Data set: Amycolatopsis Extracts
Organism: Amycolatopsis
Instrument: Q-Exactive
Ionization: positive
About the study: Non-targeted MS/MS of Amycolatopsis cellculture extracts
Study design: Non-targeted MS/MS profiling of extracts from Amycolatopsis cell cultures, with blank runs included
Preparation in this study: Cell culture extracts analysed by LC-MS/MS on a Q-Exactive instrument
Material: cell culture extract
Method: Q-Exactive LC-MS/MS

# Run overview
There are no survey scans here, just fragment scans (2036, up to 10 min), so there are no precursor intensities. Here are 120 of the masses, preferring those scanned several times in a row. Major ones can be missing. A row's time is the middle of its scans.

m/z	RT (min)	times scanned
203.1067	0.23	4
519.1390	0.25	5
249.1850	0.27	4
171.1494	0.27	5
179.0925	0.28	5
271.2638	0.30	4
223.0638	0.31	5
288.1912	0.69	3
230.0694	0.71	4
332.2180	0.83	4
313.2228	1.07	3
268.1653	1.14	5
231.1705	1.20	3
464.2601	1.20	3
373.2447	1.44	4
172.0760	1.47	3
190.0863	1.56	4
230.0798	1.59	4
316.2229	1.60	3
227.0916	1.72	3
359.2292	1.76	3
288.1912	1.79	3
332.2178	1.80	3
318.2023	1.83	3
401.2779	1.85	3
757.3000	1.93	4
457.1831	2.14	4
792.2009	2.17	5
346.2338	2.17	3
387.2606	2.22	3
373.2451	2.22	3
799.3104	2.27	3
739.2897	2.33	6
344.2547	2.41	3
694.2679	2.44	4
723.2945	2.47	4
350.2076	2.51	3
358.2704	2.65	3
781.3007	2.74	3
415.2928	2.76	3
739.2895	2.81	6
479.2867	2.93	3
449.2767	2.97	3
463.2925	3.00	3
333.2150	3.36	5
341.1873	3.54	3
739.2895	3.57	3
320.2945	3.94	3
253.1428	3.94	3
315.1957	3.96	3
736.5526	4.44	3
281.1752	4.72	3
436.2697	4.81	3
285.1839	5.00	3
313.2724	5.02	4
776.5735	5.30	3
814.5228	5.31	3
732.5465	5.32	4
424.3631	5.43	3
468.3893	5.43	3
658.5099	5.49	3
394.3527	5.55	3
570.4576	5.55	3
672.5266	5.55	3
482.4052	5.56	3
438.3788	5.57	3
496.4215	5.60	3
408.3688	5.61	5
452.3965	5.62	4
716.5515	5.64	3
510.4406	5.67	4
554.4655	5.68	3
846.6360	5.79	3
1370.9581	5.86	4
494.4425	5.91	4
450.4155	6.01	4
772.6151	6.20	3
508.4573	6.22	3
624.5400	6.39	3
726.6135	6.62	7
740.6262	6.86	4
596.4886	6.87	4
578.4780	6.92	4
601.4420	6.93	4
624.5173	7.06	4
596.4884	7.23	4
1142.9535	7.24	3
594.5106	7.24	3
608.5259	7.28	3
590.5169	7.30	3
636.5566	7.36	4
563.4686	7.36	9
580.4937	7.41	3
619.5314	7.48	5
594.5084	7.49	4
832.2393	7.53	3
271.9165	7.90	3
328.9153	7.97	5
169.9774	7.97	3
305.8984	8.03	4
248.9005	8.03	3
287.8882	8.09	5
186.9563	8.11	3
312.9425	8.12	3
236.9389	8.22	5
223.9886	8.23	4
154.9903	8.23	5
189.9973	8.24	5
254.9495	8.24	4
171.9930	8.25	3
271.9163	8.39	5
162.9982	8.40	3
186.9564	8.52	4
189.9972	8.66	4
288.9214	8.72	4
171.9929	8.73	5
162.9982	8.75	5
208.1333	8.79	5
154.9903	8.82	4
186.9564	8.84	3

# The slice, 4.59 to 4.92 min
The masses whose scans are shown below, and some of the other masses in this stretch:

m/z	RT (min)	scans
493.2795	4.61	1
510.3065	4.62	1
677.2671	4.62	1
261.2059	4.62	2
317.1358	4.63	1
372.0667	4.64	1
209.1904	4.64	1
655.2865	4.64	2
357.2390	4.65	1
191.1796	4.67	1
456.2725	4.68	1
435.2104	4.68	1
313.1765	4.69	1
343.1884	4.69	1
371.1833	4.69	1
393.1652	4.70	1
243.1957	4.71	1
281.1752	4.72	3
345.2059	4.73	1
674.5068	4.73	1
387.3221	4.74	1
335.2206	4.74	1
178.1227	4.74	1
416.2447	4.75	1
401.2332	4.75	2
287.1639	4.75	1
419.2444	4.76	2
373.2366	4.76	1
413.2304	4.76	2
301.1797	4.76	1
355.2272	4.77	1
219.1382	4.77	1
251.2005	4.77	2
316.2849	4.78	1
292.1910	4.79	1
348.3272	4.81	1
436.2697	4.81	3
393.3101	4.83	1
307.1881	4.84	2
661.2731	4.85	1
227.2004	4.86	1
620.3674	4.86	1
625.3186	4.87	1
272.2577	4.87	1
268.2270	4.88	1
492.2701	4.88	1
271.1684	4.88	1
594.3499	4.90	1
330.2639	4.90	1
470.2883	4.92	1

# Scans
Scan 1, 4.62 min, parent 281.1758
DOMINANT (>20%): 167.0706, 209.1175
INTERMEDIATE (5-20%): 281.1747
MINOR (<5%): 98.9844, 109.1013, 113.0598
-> The ion is C16H25O4+. (p = 0.99).
Peaks: 167.0706 = C9H11O3+ | 209.1175 = C12H17O3+ (loss of C4H8O) | 281.1747 = C16H25O4+ (precursor)

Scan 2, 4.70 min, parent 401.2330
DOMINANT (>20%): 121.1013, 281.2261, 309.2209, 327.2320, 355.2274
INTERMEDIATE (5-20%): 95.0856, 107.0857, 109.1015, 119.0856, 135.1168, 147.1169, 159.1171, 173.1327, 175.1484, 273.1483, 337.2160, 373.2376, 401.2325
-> The ion is C24H33O5+. (p = 1.00).
Peaks: 95.0856 = C7H11+ | 107.0857 = C8H11+ | 109.1015 = C8H13+ | 119.0856 = C9H11+ | 121.1013 = C9H13+ | 135.1168 = C10H15+ | 147.1169 = C11H15+ | 159.1171 = C12H15+ | 173.1327 = C13H17+ | 175.1484 = C13H19+ | 273.1483 = C17H21O3+ | 281.2261 = C21H29+ | 309.2209 = C22H29O+ (loss of C2H4O4) | 327.2320 = C22H31O2+ (loss of C2H2O3) | 337.2160 = C23H29O2+ (loss of CH2O2 + H2O) | 355.2274 = C23H31O3+ (loss of CH2O2) | 373.2376 = C23H33O4+ (loss of CO) | 401.2325 = C24H33O5+ (precursor)

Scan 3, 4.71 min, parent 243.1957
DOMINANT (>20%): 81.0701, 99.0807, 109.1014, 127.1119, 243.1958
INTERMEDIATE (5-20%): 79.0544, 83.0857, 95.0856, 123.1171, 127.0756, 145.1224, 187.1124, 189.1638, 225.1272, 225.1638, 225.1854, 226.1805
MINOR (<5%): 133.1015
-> The ion is C14H27O3+. (p = 1.00).
Peaks: 79.0544 = C6H7+ | 81.0701 = C6H9+ | 83.0857 = C6H11+ | 95.0856 = C7H11+ | 99.0807 = C6H11O+ | 109.1014 = C8H13+ | 123.1171 = C9H15+ | 127.0756 = C7H11O2+ | 127.1119 = C8H15O+ | 133.1015 = C10H13+ | 145.1224 = C8H17O2+ (loss of C6H10O) | 189.1638 = C14H21+ (loss of 3 H2O) | 225.1854 = C14H25O2+ (loss of H2O) | 243.1958 = C14H27O3+ (precursor)

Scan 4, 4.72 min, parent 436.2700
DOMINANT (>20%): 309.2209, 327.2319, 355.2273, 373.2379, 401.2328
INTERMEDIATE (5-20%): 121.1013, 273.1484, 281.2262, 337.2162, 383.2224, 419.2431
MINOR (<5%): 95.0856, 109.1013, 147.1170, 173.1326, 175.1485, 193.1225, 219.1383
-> Tentatively CC(C)C1=CC23CCC4C(C)(C(=O)O)CCCC4(C)C2CC1C(C(=O)O)C3C(=O)O or a related isomer (C24H34O6, [M+NH4]+). (p = 0.51).
Peaks: 95.0856 = C7H11+ | 121.1013 = C9H13+ | 147.1170 = C11H15+ | 173.1326 = C13H17+ | 193.1225 = C12H17O2+ | 219.1383 = C14H19O2+ | 273.1484 = C17H21O3+ | 281.2262 = C21H29+ | 309.2209 = C22H29O+ | 327.2319 = C22H31O2+ | 337.2162 = C23H29O2+ | 355.2273 = C23H31O3+ | 373.2379 = C23H33O4+ (loss of CH5NO2) | 383.2224 = C24H31O4+ (loss of 2 H2O + NH3) | 401.2328 = C24H33O5+ (loss of H2O + NH3) | 419.2431 = C24H35O6+ (loss of NH3)
Ranked candidates for C24H34O6 [M+NH4]+: CC(C)C1=CC23CCC4C(C)(C(=O)O)CCCC4(C)C2CC1C(C(=O)O)C3C(=O)O: 0.36 | CC(C)C1=CC23CCC4C(C)(C(=O)O)CCCC4(C)C2CC1C(OC=O)C3C(=O)O: 0.06 | CC(C)C12C=C3C(CC4C(C)(C(=O)O)CCCC4(C)C3CC1)C(C(=O)O)C2C(=O)O: 0.04 | not listed: 0.54

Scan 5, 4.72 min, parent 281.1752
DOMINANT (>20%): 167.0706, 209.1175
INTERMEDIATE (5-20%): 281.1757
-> The ion is C16H25O4+. (p = 0.99).
Peaks: 167.0706 = C9H11O3+ | 209.1175 = C12H17O3+ (loss of C4H8O) | 281.1757 = C16H25O4+ (precursor)

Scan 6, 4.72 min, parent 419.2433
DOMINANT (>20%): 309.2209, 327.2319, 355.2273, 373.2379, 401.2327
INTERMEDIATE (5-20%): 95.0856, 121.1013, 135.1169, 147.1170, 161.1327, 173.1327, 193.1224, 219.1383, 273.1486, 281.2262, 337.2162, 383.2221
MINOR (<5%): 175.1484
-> Elutes with scan 4, and together they fit one molecule, C24H34O6, as [M+NH4]+ there and [M+H]+ here. So this ion is probably C24H35O6+.
Peaks: 95.0856 = C7H11+ | 121.1013 = C9H13+ | 135.1169 = C10H15+ | 147.1170 = C11H15+ | 161.1327 = C12H17+ | 173.1327 = C13H17+ | 175.1484 = C13H19+ | 193.1224 = C12H17O2+ | 219.1383 = C14H19O2+ | 273.1486 = C17H21O3+ | 281.2262 = C21H29+ | 309.2209 = C22H29O+ | 327.2319 = C22H31O2+ (loss of C2H4O4) | 337.2162 = C23H29O2+ | 355.2273 = C23H31O3+ (loss of CH2O2 + H2O) | 373.2379 = C23H33O4+ (loss of CH2O2) | 383.2221 = C24H31O4+ (loss of 2 H2O) | 401.2327 = C24H33O5+ (loss of H2O)

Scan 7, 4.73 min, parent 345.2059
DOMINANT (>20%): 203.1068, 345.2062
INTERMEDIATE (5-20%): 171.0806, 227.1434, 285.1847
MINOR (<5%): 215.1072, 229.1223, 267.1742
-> Likely formula C21H28O4 ([M+H]+, ion C21H29O4+). (p = 0.99). Likely class: Prenol lipids.
Peaks: 171.0806 = C12H11O+ | 203.1068 = C13H15O2+ | 215.1072 = C14H15O2+ | 227.1434 = C16H19O+ | 285.1847 = C19H25O2+ (loss of C2H4O2) | 345.2062 = C21H29O4+ (precursor)
Ranked candidates for C21H28O4 [M+H]+: Methyl 15-hydroxy-7-oxodehydroabietate, COC(=O)C1(C)CCCC2(C)c3ccc(C(C)(C)O)cc3C(=O)CC12: 0.38 | COC(=O)C1(C)CCCC2(C)c3cc(OC)c(C(C)=O)cc3CCC12: 0.27 | COC(=O)C1(C)CCCC2(C)c3cc(O)c(C(C)C)cc3C(=O)CC12: 0.05 | not listed: 0.30

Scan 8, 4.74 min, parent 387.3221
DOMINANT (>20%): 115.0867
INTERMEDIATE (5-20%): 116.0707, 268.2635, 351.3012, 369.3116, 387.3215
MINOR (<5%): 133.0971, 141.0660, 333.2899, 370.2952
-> Tentatively 3-hydroxyhexadecanoyl ornithine, CCCCCCCCCCCCCC(O)CC(=O)NC(CCCN)C(=O)O or a related isomer (C21H42N2O4, [M+H]+). (p = 0.62). Likely class: Carboxylic acids and derivatives.
Peaks: 115.0867 = C5H11N2O+ | 116.0707 = C5H10NO2+ | 268.2635 = C17H34NO+ | 351.3012 = C21H39N2O2+ (loss of 2 H2O) | 369.3116 = C21H41N2O3+ (loss of H2O) | 387.3215 = C21H43N2O4+ (precursor)

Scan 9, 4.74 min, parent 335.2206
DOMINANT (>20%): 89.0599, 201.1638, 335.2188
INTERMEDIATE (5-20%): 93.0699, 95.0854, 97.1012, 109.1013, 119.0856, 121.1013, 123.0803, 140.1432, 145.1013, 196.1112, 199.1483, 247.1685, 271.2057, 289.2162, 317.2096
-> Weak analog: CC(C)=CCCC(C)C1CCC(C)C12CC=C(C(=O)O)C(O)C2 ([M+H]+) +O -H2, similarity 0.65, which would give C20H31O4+. Candidate ion formulas, none certain: C20H31O4+ 0.83. If C20H31O4+: fragment formulas: 289.2162 C19H29O2+, 271.2057 C19H27O+, 247.1685 C16H23O2+, 201.1638 C15H21+, 199.1483 C15H19+, 145.1013 C11H13+, 123.0803 C8H11O+, 121.1013 C9H13+, 119.0856 C9H11+, 109.1013 C8H13+, 97.1012 C7H13+, 95.0854 C7H11+, 93.0699 C7H9+. Mass differences fit H2O to 317.2096, CH2O2 + H2O to 271.2057.

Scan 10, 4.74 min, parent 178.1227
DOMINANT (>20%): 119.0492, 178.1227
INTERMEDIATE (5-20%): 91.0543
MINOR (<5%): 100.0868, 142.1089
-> The ion is C11H16NO+. (p = 1.00).
Peaks: 91.0543 = C7H7+ (loss of C4H9NO) | 119.0492 = C8H7O+ (loss of C3H9N) | 178.1227 = C11H16NO+ (precursor)

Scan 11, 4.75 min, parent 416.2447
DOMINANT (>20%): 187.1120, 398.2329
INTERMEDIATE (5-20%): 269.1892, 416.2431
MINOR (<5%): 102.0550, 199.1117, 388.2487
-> Likely formula C24H33NO5 ([M+H]+, ion C24H34NO5+). (p = 0.83). Likely class: Prenol lipids.
Peaks: 187.1120 = C13H15O+ | 199.1117 = C14H15O+ | 269.1892 = C19H25O+ | 398.2329 = C24H32NO4+ (loss of H2O) | 416.2431 = C24H34NO5+ (precursor)
Ranked candidates for C24H33NO5 [M+H]+: CC(C)c1ccc2c(c1)C(=O)CC1C(C)(C(=O)NC(C(=O)O)C(C)O)CCCC21C (in silico): 0.10 | COC(=O)C(CO)NC(=O)C1(C)CCCC2(C)c3ccc(C(C)C)cc3C(=O)CC12 (in silico): 0.04 | not listed: 0.86

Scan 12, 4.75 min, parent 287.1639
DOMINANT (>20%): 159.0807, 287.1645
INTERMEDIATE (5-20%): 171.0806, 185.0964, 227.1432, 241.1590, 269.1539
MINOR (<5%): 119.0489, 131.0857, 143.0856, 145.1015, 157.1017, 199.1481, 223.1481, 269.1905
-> Level 3: related to the [M+H]+ ion of 1,4a-dimethyl-9-oxo-7-propan-2-yl-3,4,10,10a-tetrahydro-2H-phenanthrene-1-carboxylic acid, CC(C)c1ccc2c(c1)C(=O)CC1C(C)(C(=O)O)CCCC21C, with -C2H4 (-28.0313 Da). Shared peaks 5, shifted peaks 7. That gives C18H22O3 ([M+H]+). The link is tentative.
Peaks: 119.0489 = C8H7O+ | 131.0857 = C10H11+ | 145.1015 = C11H13+ | 159.0807 = C11H11O+ | 171.0806 = C12H11O+ | 185.0964 = C13H13O+ | 199.1481 = C15H19+ (loss of C3H4O3) | 223.1481 = C17H19+ (loss of CH2O2 + H2O) | 227.1432 = C16H19O+ (loss of C2H4O2) | 241.1590 = C17H21O+ (loss of CH2O2) | 287.1645 = C18H23O3+ (precursor)

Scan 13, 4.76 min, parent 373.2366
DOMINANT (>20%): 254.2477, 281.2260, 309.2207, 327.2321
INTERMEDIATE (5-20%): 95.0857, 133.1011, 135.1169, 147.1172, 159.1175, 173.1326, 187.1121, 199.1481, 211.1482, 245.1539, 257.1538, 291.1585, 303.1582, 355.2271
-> Tentative composition C23H33O4+. (p = 0.61).
Peaks: 95.0857 = C7H11+ | 133.1011 = C10H13+ | 135.1169 = C10H15+ | 147.1172 = C11H15+ | 159.1175 = C12H15+ | 173.1326 = C13H17+ | 187.1121 = C13H15O+ | 199.1481 = C15H19+ | 211.1482 = C16H19+ | 245.1539 = C16H21O2+ | 257.1538 = C17H21O2+ | 281.2260 = C21H29+ (loss of C2H4O4) | 291.1585 = C17H23O4+ (loss of C6H10) | 303.1582 = C18H23O4+ (loss of C5H10) | 309.2207 = C22H29O+ (loss of CH2O2 + H2O) | 327.2321 = C22H31O2+ (loss of CH2O2) | 355.2271 = C23H31O3+ (loss of H2O)

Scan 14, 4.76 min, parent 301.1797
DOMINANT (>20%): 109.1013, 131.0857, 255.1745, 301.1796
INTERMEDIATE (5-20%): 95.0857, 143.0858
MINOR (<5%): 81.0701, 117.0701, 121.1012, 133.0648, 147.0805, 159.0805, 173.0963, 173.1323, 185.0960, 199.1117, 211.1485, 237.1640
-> The ion is C19H25O3+. (p = 1.00). Likely class: Prenol lipids.
Peaks: 81.0701 = C6H9+ | 95.0857 = C7H11+ | 109.1013 = C8H13+ | 117.0701 = C9H9+ | 121.1012 = C9H13+ | 131.0857 = C10H11+ | 133.0648 = C9H9O+ | 143.0858 = C11H11+ | 147.0805 = C10H11O+ | 159.0805 = C11H11O+ | 173.0963 = C12H13O+ | 185.0960 = C13H13O+ | 199.1117 = C14H15O+ | 211.1485 = C16H19+ (loss of C3H6O3) | 237.1640 = C18H21+ (loss of CH2O2 + H2O) | 255.1745 = C18H23O+ (loss of CH2O2) | 301.1796 = C19H25O3+ (precursor)

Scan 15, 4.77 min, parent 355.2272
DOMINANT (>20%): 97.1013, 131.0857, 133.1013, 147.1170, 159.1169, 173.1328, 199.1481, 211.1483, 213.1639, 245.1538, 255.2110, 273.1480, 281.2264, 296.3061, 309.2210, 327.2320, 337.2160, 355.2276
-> The ion is C23H31O3+. (p = 0.99).
Peaks: 97.1013 = C7H13+ | 131.0857 = C10H11+ | 133.1013 = C10H13+ | 147.1170 = C11H15+ | 159.1169 = C12H15+ | 173.1328 = C13H17+ | 199.1481 = C15H19+ | 211.1483 = C16H19+ | 213.1639 = C16H21+ | 245.1538 = C16H21O2+ | 255.2110 = C19H27+ | 273.1480 = C17H21O3+ (loss of C6H10) | 281.2264 = C21H29+ (loss of C2H2O3) | 309.2210 = C22H29O+ (loss of CH2O2) | 327.2320 = C22H31O2+ (loss of CO) | 337.2160 = C23H29O2+ (loss of H2O) | 355.2276 = C23H31O3+ (precursor)

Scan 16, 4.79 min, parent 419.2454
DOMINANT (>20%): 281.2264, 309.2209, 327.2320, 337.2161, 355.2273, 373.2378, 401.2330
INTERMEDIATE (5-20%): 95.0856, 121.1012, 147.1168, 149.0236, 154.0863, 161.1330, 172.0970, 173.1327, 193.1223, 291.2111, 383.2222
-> Appears at about the same time as scan 4, and the two masses fit one molecule, C24H34O6, as [M+NH4]+ there and [M+H]+ here. Tentatively CC(C)C1=CC23CCC4C(C)(C(=O)O)CCCC4(C)C2CC1C(C(=O)O)C3C(=O)O or a related isomer (C24H34O6, [M+H]+). (p = 0.51).
Peaks: 95.0856 = C7H11+ | 121.1012 = C9H13+ | 147.1168 = C11H15+ | 149.0236 = C8H5O3+ | 161.1330 = C12H17+ | 173.1327 = C13H17+ | 193.1223 = C12H17O2+ | 281.2264 = C21H29+ | 291.2111 = C22H27+ | 309.2209 = C22H29O+ | 327.2320 = C22H31O2+ (loss of C2H4O4) | 337.2161 = C23H29O2+ | 355.2273 = C23H31O3+ (loss of CH2O2 + H2O) | 373.2378 = C23H33O4+ (loss of CH2O2) | 383.2222 = C24H31O4+ (loss of 2 H2O) | 401.2330 = C24H33O5+ (loss of H2O)
Ranked candidates for C24H34O6 [M+H]+: CC(C)C1=CC23CCC4C(C)(C(=O)O)CCCC4(C)C2CC1C(C(=O)O)C3C(=O)O: 0.27 | CC(C)C1=CC23CCC4C(C)(C(=O)O)CCCC4(C)C2CC1C(OC=O)C3C(=O)O: 0.03 | not listed: 0.70

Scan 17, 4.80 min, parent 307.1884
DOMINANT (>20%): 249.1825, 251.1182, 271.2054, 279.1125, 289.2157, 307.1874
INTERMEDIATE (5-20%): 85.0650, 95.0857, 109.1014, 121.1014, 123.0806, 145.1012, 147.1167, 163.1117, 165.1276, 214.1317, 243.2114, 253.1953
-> Tentative composition C16H28NaO4+. (p = 0.52).
Peaks: 85.0650 = C5H9O+ | 95.0857 = C7H11+ | 109.1014 = C8H13+ | 121.1014 = C9H13+ | 123.0806 = C8H11O+ | 145.1012 = C11H13+ | 147.1167 = C11H15+ | 163.1117 = C11H15O+ | 165.1276 = C11H17O+ | 249.1825 = C14H26NaO2+ (loss of C2H2O2) | 307.1874 = C16H28NaO4+ (precursor)

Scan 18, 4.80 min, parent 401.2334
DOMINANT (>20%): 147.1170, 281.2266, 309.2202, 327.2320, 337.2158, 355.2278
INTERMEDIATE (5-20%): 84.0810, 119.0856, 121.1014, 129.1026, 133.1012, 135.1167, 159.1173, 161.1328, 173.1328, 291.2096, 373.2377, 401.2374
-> Appears at about the same time as scan 4, and together they fit one molecule, C24H34O6, as [M+NH4]+ there and [M+H-H2O]+ here. From this scan alone: Mass differences fit CO to 373.2377, CH2O2 to 355.2278, C2H2O3 to 327.2320. By mass alone: 173.1328 C13H17+, 161.1328 C12H17+, 159.1173 C12H15+, 147.1170 C11H15+, 135.1167 C10H15+, 133.1012 C10H13+, 129.1026 C6H13N2O+, 121.1014 C9H13+, 119.0856 C9H11+, 84.0810 C5H10N+.

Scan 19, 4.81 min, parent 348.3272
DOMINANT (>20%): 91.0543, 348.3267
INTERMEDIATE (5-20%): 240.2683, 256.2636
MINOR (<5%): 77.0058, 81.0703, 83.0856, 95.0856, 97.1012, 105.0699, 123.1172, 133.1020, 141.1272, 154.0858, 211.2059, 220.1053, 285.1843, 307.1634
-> Likely formula C23H42NO ([M]+, ion C23H42NO+). (p = 0.87).
Peaks: 81.0703 = C6H9+ | 83.0856 = C6H11+ | 91.0543 = C7H7+ | 105.0699 = C8H9+ | 240.2683 = C16H34N+ | 256.2636 = C16H34NO+ (loss of C7H8) | 348.3267 = C23H42NO+ (precursor)
Ranked candidates for C23H42NO [M]+: CCCCCCCCCCCCC(O)C[N+](C)(C)Cc1ccccc1 (in silico): 0.16 | not listed: 0.84

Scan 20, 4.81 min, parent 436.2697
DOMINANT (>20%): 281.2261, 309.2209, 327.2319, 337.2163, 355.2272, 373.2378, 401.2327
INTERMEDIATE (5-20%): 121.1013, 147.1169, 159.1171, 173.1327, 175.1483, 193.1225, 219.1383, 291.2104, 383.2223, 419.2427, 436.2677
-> Tentatively CC(C)C1=CC23CCC4C(C)(C(=O)O)CCCC4(C)C2CC1C(C(=O)O)C3C(=O)O or a related isomer (C24H34O6, [M+NH4]+). (p = 0.51).
Peaks: 121.1013 = C9H13+ | 147.1169 = C11H15+ | 159.1171 = C12H15+ | 173.1327 = C13H17+ | 175.1483 = C13H19+ | 193.1225 = C12H17O2+ | 219.1383 = C14H19O2+ | 281.2261 = C21H29+ | 291.2104 = C22H27+ | 309.2209 = C22H29O+ | 327.2319 = C22H31O2+ | 337.2163 = C23H29O2+ | 355.2272 = C23H31O3+ | 373.2378 = C23H33O4+ (loss of CH5NO2) | 383.2223 = C24H31O4+ (loss of 2 H2O + NH3) | 401.2327 = C24H33O5+ (loss of H2O + NH3) | 419.2427 = C24H35O6+ (loss of NH3) | 436.2677 = C24H38NO6+ (precursor)
Ranked candidates for C24H34O6 [M+NH4]+: CC(C)C1=CC23CCC4C(C)(C(=O)O)CCCC4(C)C2CC1C(C(=O)O)C3C(=O)O: 0.36 | CC(C)C1=CC23CCC4C(C)(C(=O)O)CCCC4(C)C2CC1C(OC=O)C3C(=O)O: 0.06 | CC(C)C12C=C3C(CC4C(C)(C(=O)O)CCCC4(C)C3CC1)C(C(=O)O)C2C(=O)O: 0.04 | not listed: 0.54

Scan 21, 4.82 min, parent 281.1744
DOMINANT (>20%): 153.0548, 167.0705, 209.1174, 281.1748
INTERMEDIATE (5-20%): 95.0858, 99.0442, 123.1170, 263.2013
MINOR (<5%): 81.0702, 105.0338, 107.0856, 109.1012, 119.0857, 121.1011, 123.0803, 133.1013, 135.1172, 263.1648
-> The ion is C16H25O4+. (p = 0.99).
Peaks: 81.0702 = C6H9+ | 95.0858 = C7H11+ | 99.0442 = C5H7O2+ | 107.0856 = C8H11+ | 109.1012 = C8H13+ | 123.0803 = C8H11O+ | 123.1170 = C9H15+ | 135.1172 = C10H15+ | 153.0548 = C8H9O3+ | 167.0705 = C9H11O3+ | 209.1174 = C12H17O3+ (loss of C4H8O) | 281.1748 = C16H25O4+ (precursor)

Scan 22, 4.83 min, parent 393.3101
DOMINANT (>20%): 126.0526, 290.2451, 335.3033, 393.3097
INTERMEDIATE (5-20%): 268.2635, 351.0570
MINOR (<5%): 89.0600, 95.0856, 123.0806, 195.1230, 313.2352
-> [M+Na]+ of C21H42N2O3; probably Myristamidopropyl betaine, CCCCCCCCCCCCCC(=O)NCCC[N+](C)(C)CC(=O)[O-] or a near isomer. (p = 0.73). Likely class: Carboxylic acids and derivatives.
Peaks: 126.0526 = C4H9NNaO2+ | 268.2635 = C17H34NO+ | 290.2451 = C17H33NNaO+ | 335.3033 = C19H40N2NaO+ (loss of C2H2O2) | 393.3097 = C21H42N2NaO3+ (precursor)

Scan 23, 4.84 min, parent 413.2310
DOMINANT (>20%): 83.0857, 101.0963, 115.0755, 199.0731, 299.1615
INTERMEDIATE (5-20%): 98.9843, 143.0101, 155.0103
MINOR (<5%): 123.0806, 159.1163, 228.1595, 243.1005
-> Likely formula C18H37O8P ([M+H]+, ion C18H38O8P+). (p = 0.84). Likely class: Organic phosphoric acids and derivatives.
Peaks: 83.0857 = C6H11+ | 98.9843 = H4O4P+ | 101.0963 = C6H13O+ | 115.0755 = C6H11O2+ | 143.0101 = C2H8O5P+ | 155.0103 = C3H8O5P+ | 199.0731 = C6H16O5P+ | 299.1615 = C12H28O6P+

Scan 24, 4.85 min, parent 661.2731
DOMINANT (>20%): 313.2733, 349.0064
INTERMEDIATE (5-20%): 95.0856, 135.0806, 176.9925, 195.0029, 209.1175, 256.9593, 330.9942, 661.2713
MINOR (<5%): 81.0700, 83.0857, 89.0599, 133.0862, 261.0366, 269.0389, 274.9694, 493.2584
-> By mass alone: 135.0806 C9H11O+, 95.0856 C7H11+.

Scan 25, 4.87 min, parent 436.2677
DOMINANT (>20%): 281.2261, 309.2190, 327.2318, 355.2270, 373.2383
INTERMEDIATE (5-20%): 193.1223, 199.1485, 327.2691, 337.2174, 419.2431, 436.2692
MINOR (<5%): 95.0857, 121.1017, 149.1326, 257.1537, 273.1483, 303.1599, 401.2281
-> Likely formula C24H34O6 ([M+NH4]+, ion C24H38NO6+). (p = 0.94).
Peaks: 95.0857 = C7H11+ | 193.1223 = C12H17O2+ | 199.1485 = C15H19+ | 257.1537 = C17H21O2+ | 281.2261 = C21H29+ | 303.1599 = C18H23O4+ | 327.2318 = C22H31O2+ | 327.2691 = C23H35O+ | 337.2174 = C23H29O2+ | 355.2270 = C23H31O3+ | 373.2383 = C23H33O4+ (loss of CH5NO2) | 419.2431 = C24H35O6+ (loss of NH3) | 436.2692 = C24H38NO6+ (precursor)
Ranked candidates for C24H34O6 [M+NH4]+: CC(C)C1=CC23CCC4C(C)(C(=O)O)CCCC4(C)C2CC1C(C(=O)O)C3C(=O)O: 0.36 | CC(C)C1=CC23CCC4C(C)(C(=O)O)CCCC4(C)C2CC1C(OC=O)C3C(=O)O: 0.06 | CC(C)C12C=C3C(CC4C(C)(C(=O)O)CCCC4(C)C3CC1)C(C(=O)O)C2C(=O)O: 0.04 | not listed: 0.54

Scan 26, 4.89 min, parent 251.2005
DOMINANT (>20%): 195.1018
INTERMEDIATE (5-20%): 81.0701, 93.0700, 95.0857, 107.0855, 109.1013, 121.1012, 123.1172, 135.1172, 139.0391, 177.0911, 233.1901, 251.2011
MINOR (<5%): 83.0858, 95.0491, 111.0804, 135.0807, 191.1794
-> Tentative composition C16H27O2+.

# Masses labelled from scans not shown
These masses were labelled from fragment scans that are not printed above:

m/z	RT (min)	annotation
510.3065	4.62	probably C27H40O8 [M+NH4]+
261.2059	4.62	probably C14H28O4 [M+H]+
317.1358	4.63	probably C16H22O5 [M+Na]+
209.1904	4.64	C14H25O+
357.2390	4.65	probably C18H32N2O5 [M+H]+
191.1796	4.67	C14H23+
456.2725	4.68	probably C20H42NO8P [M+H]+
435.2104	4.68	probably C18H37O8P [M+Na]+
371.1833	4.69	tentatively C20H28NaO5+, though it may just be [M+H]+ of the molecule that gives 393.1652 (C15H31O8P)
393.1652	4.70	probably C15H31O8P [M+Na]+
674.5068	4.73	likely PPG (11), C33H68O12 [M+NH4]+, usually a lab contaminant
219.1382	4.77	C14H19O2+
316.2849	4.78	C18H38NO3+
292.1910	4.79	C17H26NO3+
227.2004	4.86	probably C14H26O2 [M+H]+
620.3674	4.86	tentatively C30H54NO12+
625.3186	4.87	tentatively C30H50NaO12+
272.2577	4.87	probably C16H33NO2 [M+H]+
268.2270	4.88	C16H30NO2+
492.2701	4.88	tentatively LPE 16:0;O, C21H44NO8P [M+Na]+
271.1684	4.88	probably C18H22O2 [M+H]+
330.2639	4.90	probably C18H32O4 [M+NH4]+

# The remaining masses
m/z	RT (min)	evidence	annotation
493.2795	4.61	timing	probably [M+H]+ of the molecule that gives 510.3065 (C27H40O8)
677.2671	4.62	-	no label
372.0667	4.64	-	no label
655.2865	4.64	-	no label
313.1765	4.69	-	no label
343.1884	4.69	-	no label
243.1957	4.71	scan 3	C14H27O3+
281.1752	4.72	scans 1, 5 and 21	C16H25O4+
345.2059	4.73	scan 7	probably C21H28O4 [M+H]+
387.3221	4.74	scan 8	tentatively 3-hydroxyhexadecanoyl ornithine or an isomer, C21H42N2O4 [M+H]+
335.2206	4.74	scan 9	no label
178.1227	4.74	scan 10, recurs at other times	C11H16NO+ (perhaps background, or a peak's tail)
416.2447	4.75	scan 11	probably C24H33NO5 [M+H]+
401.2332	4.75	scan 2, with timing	probably [M+H-H2O]+ of the molecule that gives 419.2444 (C24H34O6)
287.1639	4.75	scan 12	probably C18H22O3 [M+H]+
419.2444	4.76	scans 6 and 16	tentatively CC(C)C1=CC23CCC4C(C)(C(=O)O)CCCC4(C)C2CC1C(C(=O)O)C3C(=O)O or an isomer, C24H34O6 [M+H]+
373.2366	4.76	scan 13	tentatively C23H33O4+
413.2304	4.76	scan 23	probably C18H37O8P [M+H]+
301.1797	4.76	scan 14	C19H25O3+
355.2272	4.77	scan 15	C23H31O3+
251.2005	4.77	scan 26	tentatively C16H27O2+
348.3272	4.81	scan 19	probably C23H42NO [M]+
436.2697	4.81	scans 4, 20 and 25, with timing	probably [M+NH4]+ of the molecule that gives 419.2444 (C24H34O6)
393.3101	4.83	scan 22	likely Myristamidopropyl betaine or an isomer, C21H42N2O3 [M+Na]+, usually a lab contaminant
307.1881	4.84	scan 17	tentatively C16H28NaO4+
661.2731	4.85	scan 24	no label
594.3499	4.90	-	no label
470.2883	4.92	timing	probably [M+H]+ of the molecule that gives 492.2701 (tentatively LPE 16:0;O)

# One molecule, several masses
- At 4.62 min, 2 masses probably come from one molecule, C27H40O8: 510.3065 [M+NH4]+ and 493.2795 [M+H]+.
- At 4.76 min, 3 masses probably come from one molecule, tentatively CC(C)C1=CC23CCC4C(C)(C(=O)O)CCCC4(C)C2CC1C(C(=O)O)C3C(=O)O or an isomer (C24H34O6): 419.2444 [M+H]+, 436.2697 [M+NH4]+ and 401.2332 [M+H-H2O]+.
- At 4.88 min, 2 masses probably come from one molecule, tentatively LPE 16:0;O (C21H44NO8P): 492.2701 [M+Na]+ and 470.2883 [M+H]+.